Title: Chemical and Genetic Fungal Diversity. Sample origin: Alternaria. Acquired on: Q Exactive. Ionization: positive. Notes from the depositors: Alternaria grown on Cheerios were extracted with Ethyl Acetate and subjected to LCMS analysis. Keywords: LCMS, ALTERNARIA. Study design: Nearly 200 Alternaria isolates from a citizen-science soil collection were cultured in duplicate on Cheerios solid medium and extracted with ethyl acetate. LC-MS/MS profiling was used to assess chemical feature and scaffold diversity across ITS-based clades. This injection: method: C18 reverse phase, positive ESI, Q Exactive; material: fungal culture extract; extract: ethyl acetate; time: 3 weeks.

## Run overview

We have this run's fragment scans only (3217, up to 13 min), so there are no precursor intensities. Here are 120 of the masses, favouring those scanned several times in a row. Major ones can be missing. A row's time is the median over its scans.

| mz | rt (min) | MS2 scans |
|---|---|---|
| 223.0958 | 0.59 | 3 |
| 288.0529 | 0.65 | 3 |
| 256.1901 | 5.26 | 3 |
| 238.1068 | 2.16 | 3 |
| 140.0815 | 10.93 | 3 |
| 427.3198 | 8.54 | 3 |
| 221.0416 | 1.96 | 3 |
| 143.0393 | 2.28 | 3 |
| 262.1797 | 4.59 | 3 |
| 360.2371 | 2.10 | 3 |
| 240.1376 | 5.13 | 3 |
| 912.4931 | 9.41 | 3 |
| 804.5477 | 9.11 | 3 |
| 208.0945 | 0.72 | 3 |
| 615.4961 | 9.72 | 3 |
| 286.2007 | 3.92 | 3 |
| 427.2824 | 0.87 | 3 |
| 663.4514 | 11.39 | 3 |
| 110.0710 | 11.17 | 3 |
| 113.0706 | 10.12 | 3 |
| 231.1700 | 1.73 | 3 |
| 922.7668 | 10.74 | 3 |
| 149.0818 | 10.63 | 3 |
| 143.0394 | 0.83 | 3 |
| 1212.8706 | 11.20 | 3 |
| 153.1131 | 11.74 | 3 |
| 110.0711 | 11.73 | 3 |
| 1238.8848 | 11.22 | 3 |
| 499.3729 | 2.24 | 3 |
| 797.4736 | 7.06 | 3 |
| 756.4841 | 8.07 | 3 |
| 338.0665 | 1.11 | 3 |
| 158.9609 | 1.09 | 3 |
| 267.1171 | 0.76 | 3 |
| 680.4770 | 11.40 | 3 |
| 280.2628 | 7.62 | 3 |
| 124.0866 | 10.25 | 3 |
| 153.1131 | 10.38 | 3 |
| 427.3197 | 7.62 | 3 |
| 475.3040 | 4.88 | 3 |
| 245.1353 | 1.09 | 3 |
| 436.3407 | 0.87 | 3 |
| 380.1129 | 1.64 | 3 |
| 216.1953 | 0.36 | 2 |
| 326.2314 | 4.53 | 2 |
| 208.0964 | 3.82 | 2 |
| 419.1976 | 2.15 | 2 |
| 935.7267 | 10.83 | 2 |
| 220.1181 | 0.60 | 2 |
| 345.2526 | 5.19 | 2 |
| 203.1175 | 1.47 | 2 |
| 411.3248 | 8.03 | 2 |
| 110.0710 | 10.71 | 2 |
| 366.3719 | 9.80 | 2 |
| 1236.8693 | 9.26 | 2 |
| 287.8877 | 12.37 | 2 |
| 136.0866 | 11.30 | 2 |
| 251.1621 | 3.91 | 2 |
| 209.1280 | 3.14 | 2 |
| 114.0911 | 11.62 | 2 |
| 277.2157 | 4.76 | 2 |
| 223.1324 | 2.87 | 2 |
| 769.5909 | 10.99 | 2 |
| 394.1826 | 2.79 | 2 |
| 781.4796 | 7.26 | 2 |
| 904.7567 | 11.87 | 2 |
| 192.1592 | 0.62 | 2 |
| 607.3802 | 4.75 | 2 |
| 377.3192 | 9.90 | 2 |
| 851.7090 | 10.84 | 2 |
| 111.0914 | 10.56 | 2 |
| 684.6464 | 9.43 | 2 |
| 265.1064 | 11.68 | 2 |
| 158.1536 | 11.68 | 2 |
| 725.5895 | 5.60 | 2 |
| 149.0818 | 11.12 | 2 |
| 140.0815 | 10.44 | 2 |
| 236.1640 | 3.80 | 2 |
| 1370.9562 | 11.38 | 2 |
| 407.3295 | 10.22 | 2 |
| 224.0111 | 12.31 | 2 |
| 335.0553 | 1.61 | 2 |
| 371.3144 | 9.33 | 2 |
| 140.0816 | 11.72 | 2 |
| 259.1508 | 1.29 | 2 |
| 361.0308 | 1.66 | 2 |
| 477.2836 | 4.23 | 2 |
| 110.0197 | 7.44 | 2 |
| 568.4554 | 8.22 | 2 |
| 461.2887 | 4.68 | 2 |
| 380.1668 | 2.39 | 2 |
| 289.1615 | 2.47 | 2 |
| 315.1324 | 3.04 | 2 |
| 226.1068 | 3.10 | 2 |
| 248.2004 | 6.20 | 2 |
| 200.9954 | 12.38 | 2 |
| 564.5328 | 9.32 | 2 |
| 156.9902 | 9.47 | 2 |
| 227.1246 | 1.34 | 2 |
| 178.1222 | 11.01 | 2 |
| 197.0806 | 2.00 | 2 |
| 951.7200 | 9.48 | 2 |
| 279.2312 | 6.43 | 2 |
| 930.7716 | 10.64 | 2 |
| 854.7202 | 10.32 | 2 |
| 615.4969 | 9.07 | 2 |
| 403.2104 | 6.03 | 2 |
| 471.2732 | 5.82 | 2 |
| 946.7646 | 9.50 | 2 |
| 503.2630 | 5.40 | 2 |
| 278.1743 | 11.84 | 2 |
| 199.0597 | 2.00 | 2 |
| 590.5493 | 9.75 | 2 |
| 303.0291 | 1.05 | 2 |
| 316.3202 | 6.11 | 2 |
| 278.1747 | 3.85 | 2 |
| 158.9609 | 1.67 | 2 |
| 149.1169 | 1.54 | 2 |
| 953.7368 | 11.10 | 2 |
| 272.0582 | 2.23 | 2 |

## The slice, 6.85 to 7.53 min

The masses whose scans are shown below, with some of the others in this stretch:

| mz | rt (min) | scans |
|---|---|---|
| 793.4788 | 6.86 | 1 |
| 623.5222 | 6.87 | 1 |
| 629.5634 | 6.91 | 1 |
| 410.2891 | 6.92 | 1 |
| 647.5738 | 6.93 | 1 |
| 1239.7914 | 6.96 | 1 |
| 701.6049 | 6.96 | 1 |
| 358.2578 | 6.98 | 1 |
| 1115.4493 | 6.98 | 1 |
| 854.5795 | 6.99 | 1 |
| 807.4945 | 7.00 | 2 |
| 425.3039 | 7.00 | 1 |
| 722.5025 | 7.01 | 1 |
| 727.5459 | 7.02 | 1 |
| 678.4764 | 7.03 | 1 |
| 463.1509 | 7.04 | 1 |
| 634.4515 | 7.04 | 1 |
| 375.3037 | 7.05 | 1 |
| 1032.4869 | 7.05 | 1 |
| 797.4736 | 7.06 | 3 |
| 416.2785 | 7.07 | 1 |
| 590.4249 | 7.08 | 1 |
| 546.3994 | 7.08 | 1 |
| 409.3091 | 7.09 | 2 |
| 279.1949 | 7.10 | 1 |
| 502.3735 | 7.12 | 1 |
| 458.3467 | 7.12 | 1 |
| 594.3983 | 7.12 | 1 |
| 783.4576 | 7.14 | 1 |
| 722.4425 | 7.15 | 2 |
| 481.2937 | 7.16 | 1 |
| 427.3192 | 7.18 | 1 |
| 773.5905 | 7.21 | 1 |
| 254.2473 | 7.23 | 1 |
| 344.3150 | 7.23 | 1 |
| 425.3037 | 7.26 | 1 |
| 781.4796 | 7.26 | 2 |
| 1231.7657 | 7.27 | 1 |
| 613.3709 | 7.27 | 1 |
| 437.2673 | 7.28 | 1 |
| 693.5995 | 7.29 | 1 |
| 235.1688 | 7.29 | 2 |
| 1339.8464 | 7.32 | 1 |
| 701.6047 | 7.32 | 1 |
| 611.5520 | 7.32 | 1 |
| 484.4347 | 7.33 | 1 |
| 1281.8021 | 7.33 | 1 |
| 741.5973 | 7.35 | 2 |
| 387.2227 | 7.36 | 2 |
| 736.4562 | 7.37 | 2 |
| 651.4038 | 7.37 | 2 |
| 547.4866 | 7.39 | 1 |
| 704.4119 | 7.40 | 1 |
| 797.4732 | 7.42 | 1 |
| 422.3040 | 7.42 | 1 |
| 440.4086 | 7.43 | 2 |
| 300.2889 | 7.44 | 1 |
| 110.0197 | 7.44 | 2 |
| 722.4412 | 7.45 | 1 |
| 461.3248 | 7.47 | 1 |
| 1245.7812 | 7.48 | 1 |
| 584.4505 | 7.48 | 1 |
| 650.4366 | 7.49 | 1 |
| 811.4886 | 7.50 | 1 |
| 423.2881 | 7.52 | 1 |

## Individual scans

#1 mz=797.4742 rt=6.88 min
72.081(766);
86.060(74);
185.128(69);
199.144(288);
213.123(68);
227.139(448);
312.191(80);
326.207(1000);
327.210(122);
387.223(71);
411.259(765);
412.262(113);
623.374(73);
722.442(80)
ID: Best ion formula, uncertain: C40H66N6NaO9+. Another ion of the same compound would help confirm this.
Peak formulas, by exact mass:
- 72.081 C4H10N+
- 86.060 C4H8NO+
- 185.128 C9H17N2O2+
- 199.144 C10H19N2O2+
- 213.123 C10H17N2O3+
- 227.139 C11H19N2O3+
- 312.191 C15H26N3O4+
- 326.207 C16H28N3O4+
- 722.442 C38H61N5NaO7+ loss of C2H5NO2

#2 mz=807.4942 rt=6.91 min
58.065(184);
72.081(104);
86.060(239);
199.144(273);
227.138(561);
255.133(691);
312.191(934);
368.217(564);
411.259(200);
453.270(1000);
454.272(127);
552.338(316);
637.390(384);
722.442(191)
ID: Small ions: 86.060 C4H8NO+, 72.081 C4H10N+, 58.065 C3H8N+.

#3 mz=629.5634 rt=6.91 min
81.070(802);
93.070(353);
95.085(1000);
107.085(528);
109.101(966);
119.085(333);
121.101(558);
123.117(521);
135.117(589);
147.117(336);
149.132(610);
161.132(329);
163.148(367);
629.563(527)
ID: Formula candidates: C45H73O+ 0.85. Top candidate: [M+H]+ of C45H72O. Under C45H73O+: peaks explained: 163.148 C12H19+, 161.132 C12H17+, 149.132 C11H17+, 147.117 C11H15+, 135.117 C10H15+, 123.117 C9H15+, 119.085 C9H11+, 109.101 C8H13+, 107.085 C8H11+, 95.085 C7H11+, 93.070 C7H9+, 81.070 C6H9+.

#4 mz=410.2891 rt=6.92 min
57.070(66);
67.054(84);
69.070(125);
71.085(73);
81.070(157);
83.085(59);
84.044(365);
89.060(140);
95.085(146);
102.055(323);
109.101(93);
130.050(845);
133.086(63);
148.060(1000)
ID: Likely formula C23H39NO5 ([M+H]+, ion C23H40NO5+). Class: Carboxylic acids and derivatives.
Peak formulas, by exact mass:
- 57.070 C4H9+
- 67.054 C5H7+
- 69.070 C5H9+
- 71.085 C5H11+
- 81.070 C6H9+
- 83.085 C6H11+
- 84.044 C4H6NO+
- 95.085 C7H11+
- 102.055 C4H8NO2+
- 109.101 C8H13+
- 130.050 C5H8NO3+
- 148.060 C5H10NO4+

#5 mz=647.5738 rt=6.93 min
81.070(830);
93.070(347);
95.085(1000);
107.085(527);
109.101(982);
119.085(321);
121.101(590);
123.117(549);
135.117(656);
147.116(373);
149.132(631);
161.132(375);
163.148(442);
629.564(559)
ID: Best ion formula, uncertain: C45H75O2+. Class: Steroids and steroid derivatives.
Peak formulas, by exact mass:
- 81.070 C6H9+
- 93.070 C7H9+
- 95.085 C7H11+
- 107.085 C8H11+
- 109.101 C8H13+
- 119.085 C9H11+
- 123.117 C9H15+
- 135.117 C10H15+
- 147.116 C11H15+
- 149.132 C11H17+
- 161.132 C12H17+
- 163.148 C12H19+
- 629.564 C45H73O+ loss of H2O

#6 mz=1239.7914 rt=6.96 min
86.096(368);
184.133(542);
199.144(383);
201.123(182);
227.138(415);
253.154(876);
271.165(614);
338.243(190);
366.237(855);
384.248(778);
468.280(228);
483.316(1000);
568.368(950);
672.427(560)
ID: Small ions: 86.096 C5H12N+.

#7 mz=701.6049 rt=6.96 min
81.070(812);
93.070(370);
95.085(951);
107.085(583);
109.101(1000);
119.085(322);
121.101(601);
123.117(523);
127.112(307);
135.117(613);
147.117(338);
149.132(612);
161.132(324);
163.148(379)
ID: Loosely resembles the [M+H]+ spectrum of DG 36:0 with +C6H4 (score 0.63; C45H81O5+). Formula candidates: C45H81O5+ 0.61. Top candidate: [M+H]+ of C45H80O5. Under C45H81O5+: assigned product ions: 163.148 C12H19+, 161.132 C12H17+, 149.132 C11H17+, 147.117 C11H15+, 135.117 C10H15+, 127.112 C8H15O+, 123.117 C9H15+, 119.085 C9H11+, 109.101 C8H13+, 107.085 C8H11+, 95.085 C7H11+, 93.070 C7H9+, 81.070 C6H9+.

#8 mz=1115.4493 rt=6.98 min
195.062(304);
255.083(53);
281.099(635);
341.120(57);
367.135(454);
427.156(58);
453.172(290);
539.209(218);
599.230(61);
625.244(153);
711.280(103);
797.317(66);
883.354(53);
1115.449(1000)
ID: Likely formula C50H76O26 ([M+Na]+, ion C50H76NaO26+).
Possible structures for C50H76O26 [M+Na]+ (probability):
- 0.15 CC(=O)OC(C)CC(=O)OC(C)CC(=O)OC(C)CC(=O)OC(C)CC(=O)OC(C)CC(=O)OC(C)CC(=O)OC(C)CC(=O)OC(C)CC(=O)OC(C)CC(=O)OC(C)CC(=O)OC(C)CC(=O)OC(C)CC(=O)O (in silico)
- 0.85 none of these
Peak formulas, by exact mass:
- 195.062 C8H12NaO4+
- 255.083 C10H16NaO6+
- 281.099 C12H18NaO6+
- 341.120 C14H22NaO8+
- 367.135 C16H24NaO8+
- 427.156 C18H28NaO10+
- 453.172 C20H30NaO10+
- 625.244 C28H42NaO14+
- 711.280 C32H48NaO16+
- 797.317 C36H54NaO18+
- 1115.449 precursor

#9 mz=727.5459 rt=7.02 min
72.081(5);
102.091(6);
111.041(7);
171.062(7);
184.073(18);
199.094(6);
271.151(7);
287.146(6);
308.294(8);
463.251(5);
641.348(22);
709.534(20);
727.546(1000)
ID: Mass differences fit H2O to 709.534. Small ions: 102.091 C5H12NO+, 72.081 C4H10N+.

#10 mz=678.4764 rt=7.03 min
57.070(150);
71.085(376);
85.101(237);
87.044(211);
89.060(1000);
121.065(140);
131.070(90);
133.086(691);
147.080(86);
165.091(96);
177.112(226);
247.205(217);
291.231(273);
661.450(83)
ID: Ion formula C35H68NO11+; adduct and structure open. Class: Phenol ethers.
Peak formulas, by exact mass:
- 57.070 C4H9+
- 71.085 C5H11+
- 85.101 C6H13+
- 87.044 C4H7O2+
- 89.060 C4H9O2+
- 121.065 C8H9O+
- 131.070 C6H11O3+
- 133.086 C6H13O3+
- 147.080 C10H11O+
- 165.091 C10H13O2+
- 177.112 C8H17O4+
- 247.205 C17H27O+
- 291.231 C19H31O2+
- 661.450 C35H65O11+ loss of NH3

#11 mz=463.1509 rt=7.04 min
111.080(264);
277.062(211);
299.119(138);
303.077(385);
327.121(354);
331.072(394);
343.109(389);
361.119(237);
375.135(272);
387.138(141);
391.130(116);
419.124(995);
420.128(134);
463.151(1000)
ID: Best ion formula, uncertain: C24H28ClO7+.
Peak formulas, by exact mass:
- 111.080 C7H11O+
- 277.062 C15H14ClO3+ loss of C9H14O4
- 299.119 C19H20ClO+ loss of C5H8O6
- 303.077 C17H16ClO3+ loss of C7H12O4
- 327.121 C19H19O5+ loss of C5H9ClO2
- 331.072 C18H16ClO4+ loss of C6H12O3
- 343.109 C20H20ClO3+ loss of C4H8O4
- 361.119 C20H22ClO4+ loss of C4H6O3
- 375.135 C21H24ClO4+ loss of C3H4O3
- 391.130 C21H24ClO5+ loss of C3H4O2
- 419.124 C22H24ClO6+ loss of C2H4O
- 463.151 precursor

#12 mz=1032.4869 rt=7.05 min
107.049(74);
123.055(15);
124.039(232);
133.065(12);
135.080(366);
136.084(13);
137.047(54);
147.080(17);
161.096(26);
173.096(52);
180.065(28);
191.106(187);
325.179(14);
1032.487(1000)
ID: Small ions: 135.080 C9H11O+, 124.039 C6H6NO2+, 107.049 C7H7O+.

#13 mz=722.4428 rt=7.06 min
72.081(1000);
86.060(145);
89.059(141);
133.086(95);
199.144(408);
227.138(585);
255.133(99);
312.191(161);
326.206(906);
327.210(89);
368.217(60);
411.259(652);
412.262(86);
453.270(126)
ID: Best ion formula, uncertain: C35H60N7O9+.
Peak formulas, by exact mass:
- 72.081 C4H10N+
- 86.060 C4H8NO+
- 199.144 C10H19N2O2+
- 227.138 C11H19N2O3+
- 255.133 C12H19N2O4+
- 312.191 C15H26N3O4+
- 326.206 C16H28N3O4+
- 368.217 C18H30N3O5+
- 453.270 C22H37N4O6+

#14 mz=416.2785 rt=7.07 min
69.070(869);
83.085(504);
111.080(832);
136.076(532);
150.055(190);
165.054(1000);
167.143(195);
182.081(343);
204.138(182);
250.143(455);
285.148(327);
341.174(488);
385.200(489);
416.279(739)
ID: Likely formula C25H37NO4 ([M+H]+, ion C25H38NO4+). Class: Carboxylic acids and derivatives.
Possible structures for C25H37NO4 [M+H]+ (probability):
- 0.13 CCCCCCCCC=CC(=O)NC(Cc1ccc(OCC=C(C)C)cc1)C(=O)O (in silico)
- 0.87 none of these
Peak formulas, by exact mass:
- 69.070 C5H9+
- 83.085 C6H11+
- 111.080 C7H11O+
- 136.076 C8H10NO+
- 150.055 C8H8NO2+
- 165.054 C9H9O3+
- 167.143 C11H19O+
- 182.081 C9H12NO3+
- 204.138 C13H18NO+
- 250.143 C14H20NO3+ loss of C11H18O
- 285.148 C18H21O3+ loss of C7H17NO
- 416.279 precursor

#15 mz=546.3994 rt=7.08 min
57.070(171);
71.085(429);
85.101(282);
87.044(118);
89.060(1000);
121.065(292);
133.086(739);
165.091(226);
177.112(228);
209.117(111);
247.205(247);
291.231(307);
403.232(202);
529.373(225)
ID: Ion formula C29H56NO8+; adduct and structure open. Class: Benzene and substituted derivatives.
Peak formulas, by exact mass:
- 57.070 C4H9+
- 71.085 C5H11+
- 85.101 C6H13+
- 87.044 C4H7O2+
- 121.065 C8H9O+
- 165.091 C10H13O2+
- 209.117 C12H17O3+
- 247.205 C17H27O+
- 291.231 C19H31O2+
- 403.232 C20H35O8+ loss of C9H21N
- 529.373 C29H53O8+ loss of NH3

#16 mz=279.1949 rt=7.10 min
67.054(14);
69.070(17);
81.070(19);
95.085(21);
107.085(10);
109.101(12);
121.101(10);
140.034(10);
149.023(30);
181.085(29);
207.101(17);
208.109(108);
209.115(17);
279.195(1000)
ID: Likely formula C17H26O3 ([M+H]+, ion C17H27O3+).
Possible structures for C17H26O3 [M+H]+ (probability):
- 0.21 Fusarester B, CCC(C)CC(C)C=C(C)c1cc(=O)c(C)c(OC)o1
- 0.79 none of these
Peak formulas, by exact mass:
- 67.054 C5H7+
- 69.070 C5H9+
- 81.070 C6H9+ loss of C11H18O3
- 95.085 C7H11+ loss of C10H16O3
- 107.085 C8H11+ loss of C9H16O3
- 109.101 C8H13+ loss of C9H14O3
- 181.085 C10H13O3+ loss of C7H14
- 207.101 C12H15O3+ loss of C5H12
- 208.109 C12H16O3+•
- 279.195 precursor

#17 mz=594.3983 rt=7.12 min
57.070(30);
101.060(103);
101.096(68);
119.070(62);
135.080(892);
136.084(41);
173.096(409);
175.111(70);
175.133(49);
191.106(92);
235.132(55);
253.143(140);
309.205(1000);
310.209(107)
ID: Likely formula C33H52O8 ([M+NH4]+, ion C33H56NO8+). Class: Benzene and substituted derivatives.
Possible structures for C33H52O8 [M+NH4]+ (probability):
- 0.21 CCCCOCCOCC(O)COc1ccc(C(C)(C)c2ccc(OCC(O)COCCOCCCC)cc2)cc1 (in silico)
- 0.79 none of these
Peak formulas, by exact mass:
- 101.060 C5H9O2+
- 101.096 C6H13O+
- 119.070 C5H11O3+
- 135.080 C9H11O+
- 173.096 C12H13O+
- 175.111 C12H15O+
- 175.133 C9H19O3+
- 191.106 C12H15O2+
- 235.132 C14H19O3+
- 253.143 C14H21O4+
- 309.205 C18H29O4+

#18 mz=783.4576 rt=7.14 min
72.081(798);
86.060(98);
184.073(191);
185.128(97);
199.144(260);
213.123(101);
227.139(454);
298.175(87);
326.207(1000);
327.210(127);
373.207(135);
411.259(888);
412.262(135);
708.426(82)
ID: Small ions: 86.060 C4H8NO+, 72.081 C4H10N+.

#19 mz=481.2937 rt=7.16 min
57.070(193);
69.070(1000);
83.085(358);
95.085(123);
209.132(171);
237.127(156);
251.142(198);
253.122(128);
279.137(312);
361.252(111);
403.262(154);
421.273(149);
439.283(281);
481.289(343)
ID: Formula candidates: C30H41O5+ 0.84. Under C30H41O5+: assigned ions: 439.283 C28H39O4+, 421.273 C28H37O3+, 403.262 C28H35O2+, 361.252 C26H33O+, 279.137 C19H19O2+, 253.122 C17H17O2+, 251.142 C18H19O+, 237.127 C17H17O+, 209.132 C16H17+, 95.085 C7H11+, 83.085 C6H11+, 69.070 C5H9+, 57.070 C4H9+. Mass differences fit C2H2O to 439.283, C2H4O2 to 421.273.

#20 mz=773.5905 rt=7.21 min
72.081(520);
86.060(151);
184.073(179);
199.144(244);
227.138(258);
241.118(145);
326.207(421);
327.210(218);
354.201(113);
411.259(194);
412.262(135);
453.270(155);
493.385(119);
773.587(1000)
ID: Small ions: 86.060 C4H8NO+, 72.081 C4H10N+.

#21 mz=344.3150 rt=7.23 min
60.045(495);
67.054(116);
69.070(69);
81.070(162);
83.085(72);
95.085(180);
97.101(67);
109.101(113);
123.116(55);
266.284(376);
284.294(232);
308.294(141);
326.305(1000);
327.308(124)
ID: Lipid Cer 20:0;O2 (C20H41NO3, [M+H]+); chains and positions are not fixed.
Peak formulas, by exact mass:
- 60.045 C2H6NO+
- 67.054 C5H7+
- 69.070 C5H9+
- 81.070 C6H9+
- 83.085 C6H11+
- 95.085 C7H11+
- 97.101 C7H13+
- 109.101 C8H13+
- 123.116 C9H15+
- 266.284 C18H36N+ loss of C2H6O3
- 284.294 C18H38NO+ loss of C2H4O2
- 308.294 C20H38NO+ loss of 2 H2O
- 326.305 C20H40NO2+ loss of H2O

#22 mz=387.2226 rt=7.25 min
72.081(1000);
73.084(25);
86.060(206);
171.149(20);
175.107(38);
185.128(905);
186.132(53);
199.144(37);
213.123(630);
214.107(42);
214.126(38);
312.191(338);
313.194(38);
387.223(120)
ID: Likely formula C17H30N4O6 ([M+H]+, ion C17H31N4O6+). Class: Polypeptides.
Possible structures for C17H30N4O6 [M+H]+ (probability):
- 0.20 CC(C)C(NC(=O)C1CC(O)CN1)C(=O)NC(C(=O)NCC(=O)O)C(C)C (in silico)
- 0.80 none of these
Peak formulas, by exact mass:
- 72.081 C4H10N+
- 86.060 C4H8NO+
- 185.128 C9H17N2O2+
- 213.123 C10H17N2O3+ loss of C7H14N2O3
- 214.107 C10H16NO4+ loss of C7H15N3O2
- 312.191 C15H26N3O4+ loss of C2H5NO2
- 387.223 precursor

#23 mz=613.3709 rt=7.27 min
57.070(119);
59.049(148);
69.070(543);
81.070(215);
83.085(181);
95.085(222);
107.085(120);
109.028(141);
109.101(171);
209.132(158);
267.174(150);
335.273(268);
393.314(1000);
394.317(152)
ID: Formula candidates: C36H53O8+ 0.45. Small ions: 109.101 C8H13+, 109.028 C6H5O2+, 107.085 C8H11+, 95.085 C7H11+, 83.085 C6H11+, 81.070 C6H9+, 69.070 C5H9+, 59.049 C3H7O+, 57.070 C4H9+.

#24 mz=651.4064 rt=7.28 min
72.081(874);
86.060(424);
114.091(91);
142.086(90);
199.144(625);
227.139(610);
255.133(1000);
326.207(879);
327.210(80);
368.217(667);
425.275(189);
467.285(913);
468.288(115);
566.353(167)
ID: Best ion formula, uncertain: C32H55N6O8+.
Peak formulas, by exact mass:
- 72.081 C4H10N+
- 86.060 C4H8NO+
- 114.091 C6H12NO+
- 142.086 C7H12NO2+
- 199.144 C10H19N2O2+
- 227.139 C11H19N2O3+
- 255.133 C12H19N2O4+
- 326.207 C16H28N3O4+
- 368.217 C18H30N3O5+
- 425.275 C21H37N4O5+
- 467.285 C23H39N4O6+ loss of C9H16N2O2
- 566.353 C28H48N5O7+ loss of C4H7NO

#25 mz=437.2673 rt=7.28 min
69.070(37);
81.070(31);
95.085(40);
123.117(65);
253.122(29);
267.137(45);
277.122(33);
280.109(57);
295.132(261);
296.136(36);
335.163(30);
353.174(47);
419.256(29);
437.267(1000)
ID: Best ion formula, uncertain: C28H37O4+.
Peak formulas, by exact mass:
- 69.070 C5H9+
- 81.070 C6H9+
- 95.085 C7H11+
- 123.117 C9H15+
- 253.122 C17H17O2+ loss of C11H20O2
- 267.137 C18H19O2+ loss of C10H18O2
- 277.122 C19H17O2+ loss of C9H20O2
- 280.109 C18H16O3+•
- 295.132 C19H19O3+ loss of C9H18O
- 335.163 C22H23O3+ loss of C6H14O
- 353.174 C22H25O4+ loss of C6H12
- 419.256 C28H35O3+ loss of H2O
- 437.267 precursor

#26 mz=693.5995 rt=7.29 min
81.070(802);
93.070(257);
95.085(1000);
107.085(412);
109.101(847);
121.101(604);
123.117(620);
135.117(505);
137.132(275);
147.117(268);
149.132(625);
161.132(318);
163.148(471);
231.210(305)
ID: Formula candidates: C43H81O6+ 0.57. Top candidate: [M+H]+ of C43H80O6. Under C43H81O6+: assigned ions: 231.210 C17H27+, 163.148 C12H19+, 161.132 C12H17+, 149.132 C11H17+, 147.117 C11H15+, 137.132 C10H17+, 135.117 C10H15+, 123.117 C9H15+, 109.101 C8H13+, 107.085 C8H11+, 95.085 C7H11+, 93.070 C7H9+, 81.070 C6H9+.

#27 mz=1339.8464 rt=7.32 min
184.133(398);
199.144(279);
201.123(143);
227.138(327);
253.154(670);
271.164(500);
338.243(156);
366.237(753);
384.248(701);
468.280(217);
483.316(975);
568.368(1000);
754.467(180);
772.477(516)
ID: Best ion formula, uncertain: C72H116N8NaO14+. Another ion of the same compound would help confirm this.
Peak formulas, by exact mass:
- 184.133 C10H18NO2+
- 199.144 C10H19N2O2+
- 201.123 C9H17N2O3+
- 227.138 C11H19N2O3+
- 253.154 C13H21N2O3+
- 338.243 C18H32N3O3+

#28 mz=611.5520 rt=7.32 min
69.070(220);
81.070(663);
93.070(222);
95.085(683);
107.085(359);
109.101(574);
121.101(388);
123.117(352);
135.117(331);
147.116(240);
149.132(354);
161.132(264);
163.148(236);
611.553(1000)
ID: Formula candidates: C45H71+ 0.18. Small ions: 163.148 C12H19+, 161.132 C12H17+, 149.132 C11H17+, 147.116 C11H15+, 135.117 C10H15+, 123.117 C9H15+, 109.101 C8H13+, 107.085 C8H11+, 95.085 C7H11+, 93.070 C7H9+, 81.070 C6H9+, 69.070 C5H9+.

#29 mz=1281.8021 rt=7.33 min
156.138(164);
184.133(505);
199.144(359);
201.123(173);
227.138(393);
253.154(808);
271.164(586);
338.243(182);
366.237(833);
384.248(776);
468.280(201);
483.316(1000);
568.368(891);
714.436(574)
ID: Small ions: 156.138 C9H18NO+.

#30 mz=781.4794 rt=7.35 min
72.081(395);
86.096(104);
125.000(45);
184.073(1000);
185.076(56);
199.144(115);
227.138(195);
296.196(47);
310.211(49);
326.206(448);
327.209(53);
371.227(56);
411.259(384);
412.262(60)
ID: Small ions: 86.096 C5H12N+, 72.081 C4H10N+.

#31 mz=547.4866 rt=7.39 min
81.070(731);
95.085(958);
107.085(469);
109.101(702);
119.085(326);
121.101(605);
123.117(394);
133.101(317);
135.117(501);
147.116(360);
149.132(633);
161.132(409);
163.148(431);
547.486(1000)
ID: Formula candidates: C39H63O+ 0.87. Under C39H63O+: fragments: 163.148 C12H19+, 161.132 C12H17+, 149.132 C11H17+, 147.116 C11H15+, 135.117 C10H15+, 133.101 C10H13+, 123.117 C9H15+, 119.085 C9H11+, 109.101 C8H13+, 107.085 C8H11+, 95.085 C7H11+, 81.070 C6H9+.

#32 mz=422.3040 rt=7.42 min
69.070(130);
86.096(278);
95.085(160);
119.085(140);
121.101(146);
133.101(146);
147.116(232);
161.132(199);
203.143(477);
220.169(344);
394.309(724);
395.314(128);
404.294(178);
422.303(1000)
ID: Best ion formula, uncertain: C28H40NO2+.
Peak formulas, by exact mass:
- 69.070 C5H9+
- 86.096 C5H12N+
- 95.085 C7H11+
- 119.085 C9H11+
- 133.101 C10H13+
- 147.116 C11H15+
- 161.132 C12H17+
- 203.143 C14H19O+
- 220.169 C14H22NO+
- 394.309 C27H40NO+ loss of CO
- 404.294 C28H38NO+ loss of H2O
- 422.303 precursor

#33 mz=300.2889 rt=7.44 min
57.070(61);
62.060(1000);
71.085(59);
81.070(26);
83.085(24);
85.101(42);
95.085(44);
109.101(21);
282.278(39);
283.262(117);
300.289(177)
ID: Neutral formula C18H37NO2 ([M+H]+); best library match Palmitoylethanolamide, SMILES C(CCCCCC)CCCCCCCCC(=O)NCCO. The spectrum does not place double bonds or branches. Belongs to Carboximidic acids and derivatives.
Peak formulas, by exact mass:
- 57.070 C4H9+
- 62.060 C2H8NO+
- 71.085 C5H11+
- 81.070 C6H9+
- 83.085 C6H11+
- 85.101 C6H13+
- 95.085 C7H11+
- 109.101 C8H13+
- 282.278 C18H36NO+ loss of H2O
- 283.262 C18H35O2+ loss of NH3
- 300.289 precursor

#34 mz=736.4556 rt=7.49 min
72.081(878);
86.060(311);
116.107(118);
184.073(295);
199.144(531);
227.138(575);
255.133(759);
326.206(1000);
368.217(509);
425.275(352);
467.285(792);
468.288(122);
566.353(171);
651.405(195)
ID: Small ions: 116.107 C6H14NO+, 86.060 C4H8NO+, 72.081 C4H10N+.

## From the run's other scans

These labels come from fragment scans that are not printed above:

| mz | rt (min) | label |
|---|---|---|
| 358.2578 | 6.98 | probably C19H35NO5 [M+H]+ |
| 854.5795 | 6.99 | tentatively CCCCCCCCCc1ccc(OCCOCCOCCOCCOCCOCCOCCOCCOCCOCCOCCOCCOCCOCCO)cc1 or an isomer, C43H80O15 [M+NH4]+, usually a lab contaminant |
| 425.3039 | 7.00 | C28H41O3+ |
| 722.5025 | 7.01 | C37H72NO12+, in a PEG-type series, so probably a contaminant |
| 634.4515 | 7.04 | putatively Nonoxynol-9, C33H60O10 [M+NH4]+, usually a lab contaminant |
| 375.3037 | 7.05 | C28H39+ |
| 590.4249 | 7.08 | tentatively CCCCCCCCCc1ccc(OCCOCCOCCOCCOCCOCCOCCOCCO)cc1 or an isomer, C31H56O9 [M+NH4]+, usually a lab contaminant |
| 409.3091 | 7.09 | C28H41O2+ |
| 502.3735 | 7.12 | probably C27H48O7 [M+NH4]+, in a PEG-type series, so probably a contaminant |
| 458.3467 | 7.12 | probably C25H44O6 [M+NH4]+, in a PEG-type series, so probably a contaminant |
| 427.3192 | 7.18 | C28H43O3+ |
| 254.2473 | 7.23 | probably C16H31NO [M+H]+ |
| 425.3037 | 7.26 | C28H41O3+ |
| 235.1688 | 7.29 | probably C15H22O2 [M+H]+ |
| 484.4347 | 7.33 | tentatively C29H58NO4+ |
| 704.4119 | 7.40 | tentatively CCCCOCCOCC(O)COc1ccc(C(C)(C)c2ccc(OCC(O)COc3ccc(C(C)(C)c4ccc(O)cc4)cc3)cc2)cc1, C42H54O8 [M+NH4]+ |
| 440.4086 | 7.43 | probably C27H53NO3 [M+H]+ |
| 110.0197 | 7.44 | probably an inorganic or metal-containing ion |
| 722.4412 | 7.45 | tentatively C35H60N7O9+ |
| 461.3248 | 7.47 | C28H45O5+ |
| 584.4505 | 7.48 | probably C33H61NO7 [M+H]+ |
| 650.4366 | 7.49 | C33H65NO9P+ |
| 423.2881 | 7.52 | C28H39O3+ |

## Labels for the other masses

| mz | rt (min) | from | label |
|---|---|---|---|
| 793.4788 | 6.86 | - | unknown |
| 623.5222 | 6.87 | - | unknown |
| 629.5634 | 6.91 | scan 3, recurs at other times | unknown (perhaps background, or a peak's tail) |
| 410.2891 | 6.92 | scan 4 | probably C23H39NO5 [M+H]+ |
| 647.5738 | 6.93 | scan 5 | tentatively C45H75O2+ |
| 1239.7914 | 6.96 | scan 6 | unknown |
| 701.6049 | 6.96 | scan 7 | unknown |
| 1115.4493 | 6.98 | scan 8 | probably C50H76O26 [M+Na]+ |
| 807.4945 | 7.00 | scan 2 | unknown |
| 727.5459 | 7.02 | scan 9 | unknown |
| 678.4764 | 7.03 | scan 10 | C35H68NO11+, in a PEG-type series, so probably a contaminant |
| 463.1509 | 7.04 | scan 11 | tentatively C24H28ClO7+ |
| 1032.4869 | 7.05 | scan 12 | unknown |
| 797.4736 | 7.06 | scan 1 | tentatively C40H66N6NaO9+ |
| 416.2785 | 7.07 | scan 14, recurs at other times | probably C25H37NO4 [M+H]+ (perhaps background, or a peak's tail) |
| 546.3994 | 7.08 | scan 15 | C29H56NO8+, in a PEG-type series, so probably a contaminant |
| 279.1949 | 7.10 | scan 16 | probably C17H26O3 [M+H]+ |
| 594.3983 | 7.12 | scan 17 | probably C33H52O8 [M+NH4]+ |
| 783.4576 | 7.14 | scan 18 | unknown |
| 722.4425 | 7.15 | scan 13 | tentatively C35H60N7O9+ |
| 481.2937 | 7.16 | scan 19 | unknown |
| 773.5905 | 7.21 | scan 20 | unknown |
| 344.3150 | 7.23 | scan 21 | Cer 20:0;O2, C20H41NO3 [M+H]+ |
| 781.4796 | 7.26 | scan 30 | unknown |
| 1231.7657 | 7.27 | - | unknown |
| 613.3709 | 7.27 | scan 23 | unknown |
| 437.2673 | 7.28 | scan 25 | tentatively C28H37O4+ |
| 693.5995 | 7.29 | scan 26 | unknown |
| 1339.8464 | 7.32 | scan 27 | tentatively C72H116N8NaO14+ |
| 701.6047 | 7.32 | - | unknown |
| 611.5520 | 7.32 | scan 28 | unknown |
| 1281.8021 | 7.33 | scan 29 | unknown |
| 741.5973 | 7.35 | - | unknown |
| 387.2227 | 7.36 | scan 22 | probably C17H30N4O6 [M+H]+ |
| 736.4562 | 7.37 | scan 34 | unknown |
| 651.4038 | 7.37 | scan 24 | tentatively C32H55N6O8+ |
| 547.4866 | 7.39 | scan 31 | unknown |
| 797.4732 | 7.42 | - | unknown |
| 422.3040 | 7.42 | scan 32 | tentatively C28H40NO2+ |
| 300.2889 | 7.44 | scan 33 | putatively Palmitoylethanolamide or an isomer, C18H37NO2 [M+H]+ |
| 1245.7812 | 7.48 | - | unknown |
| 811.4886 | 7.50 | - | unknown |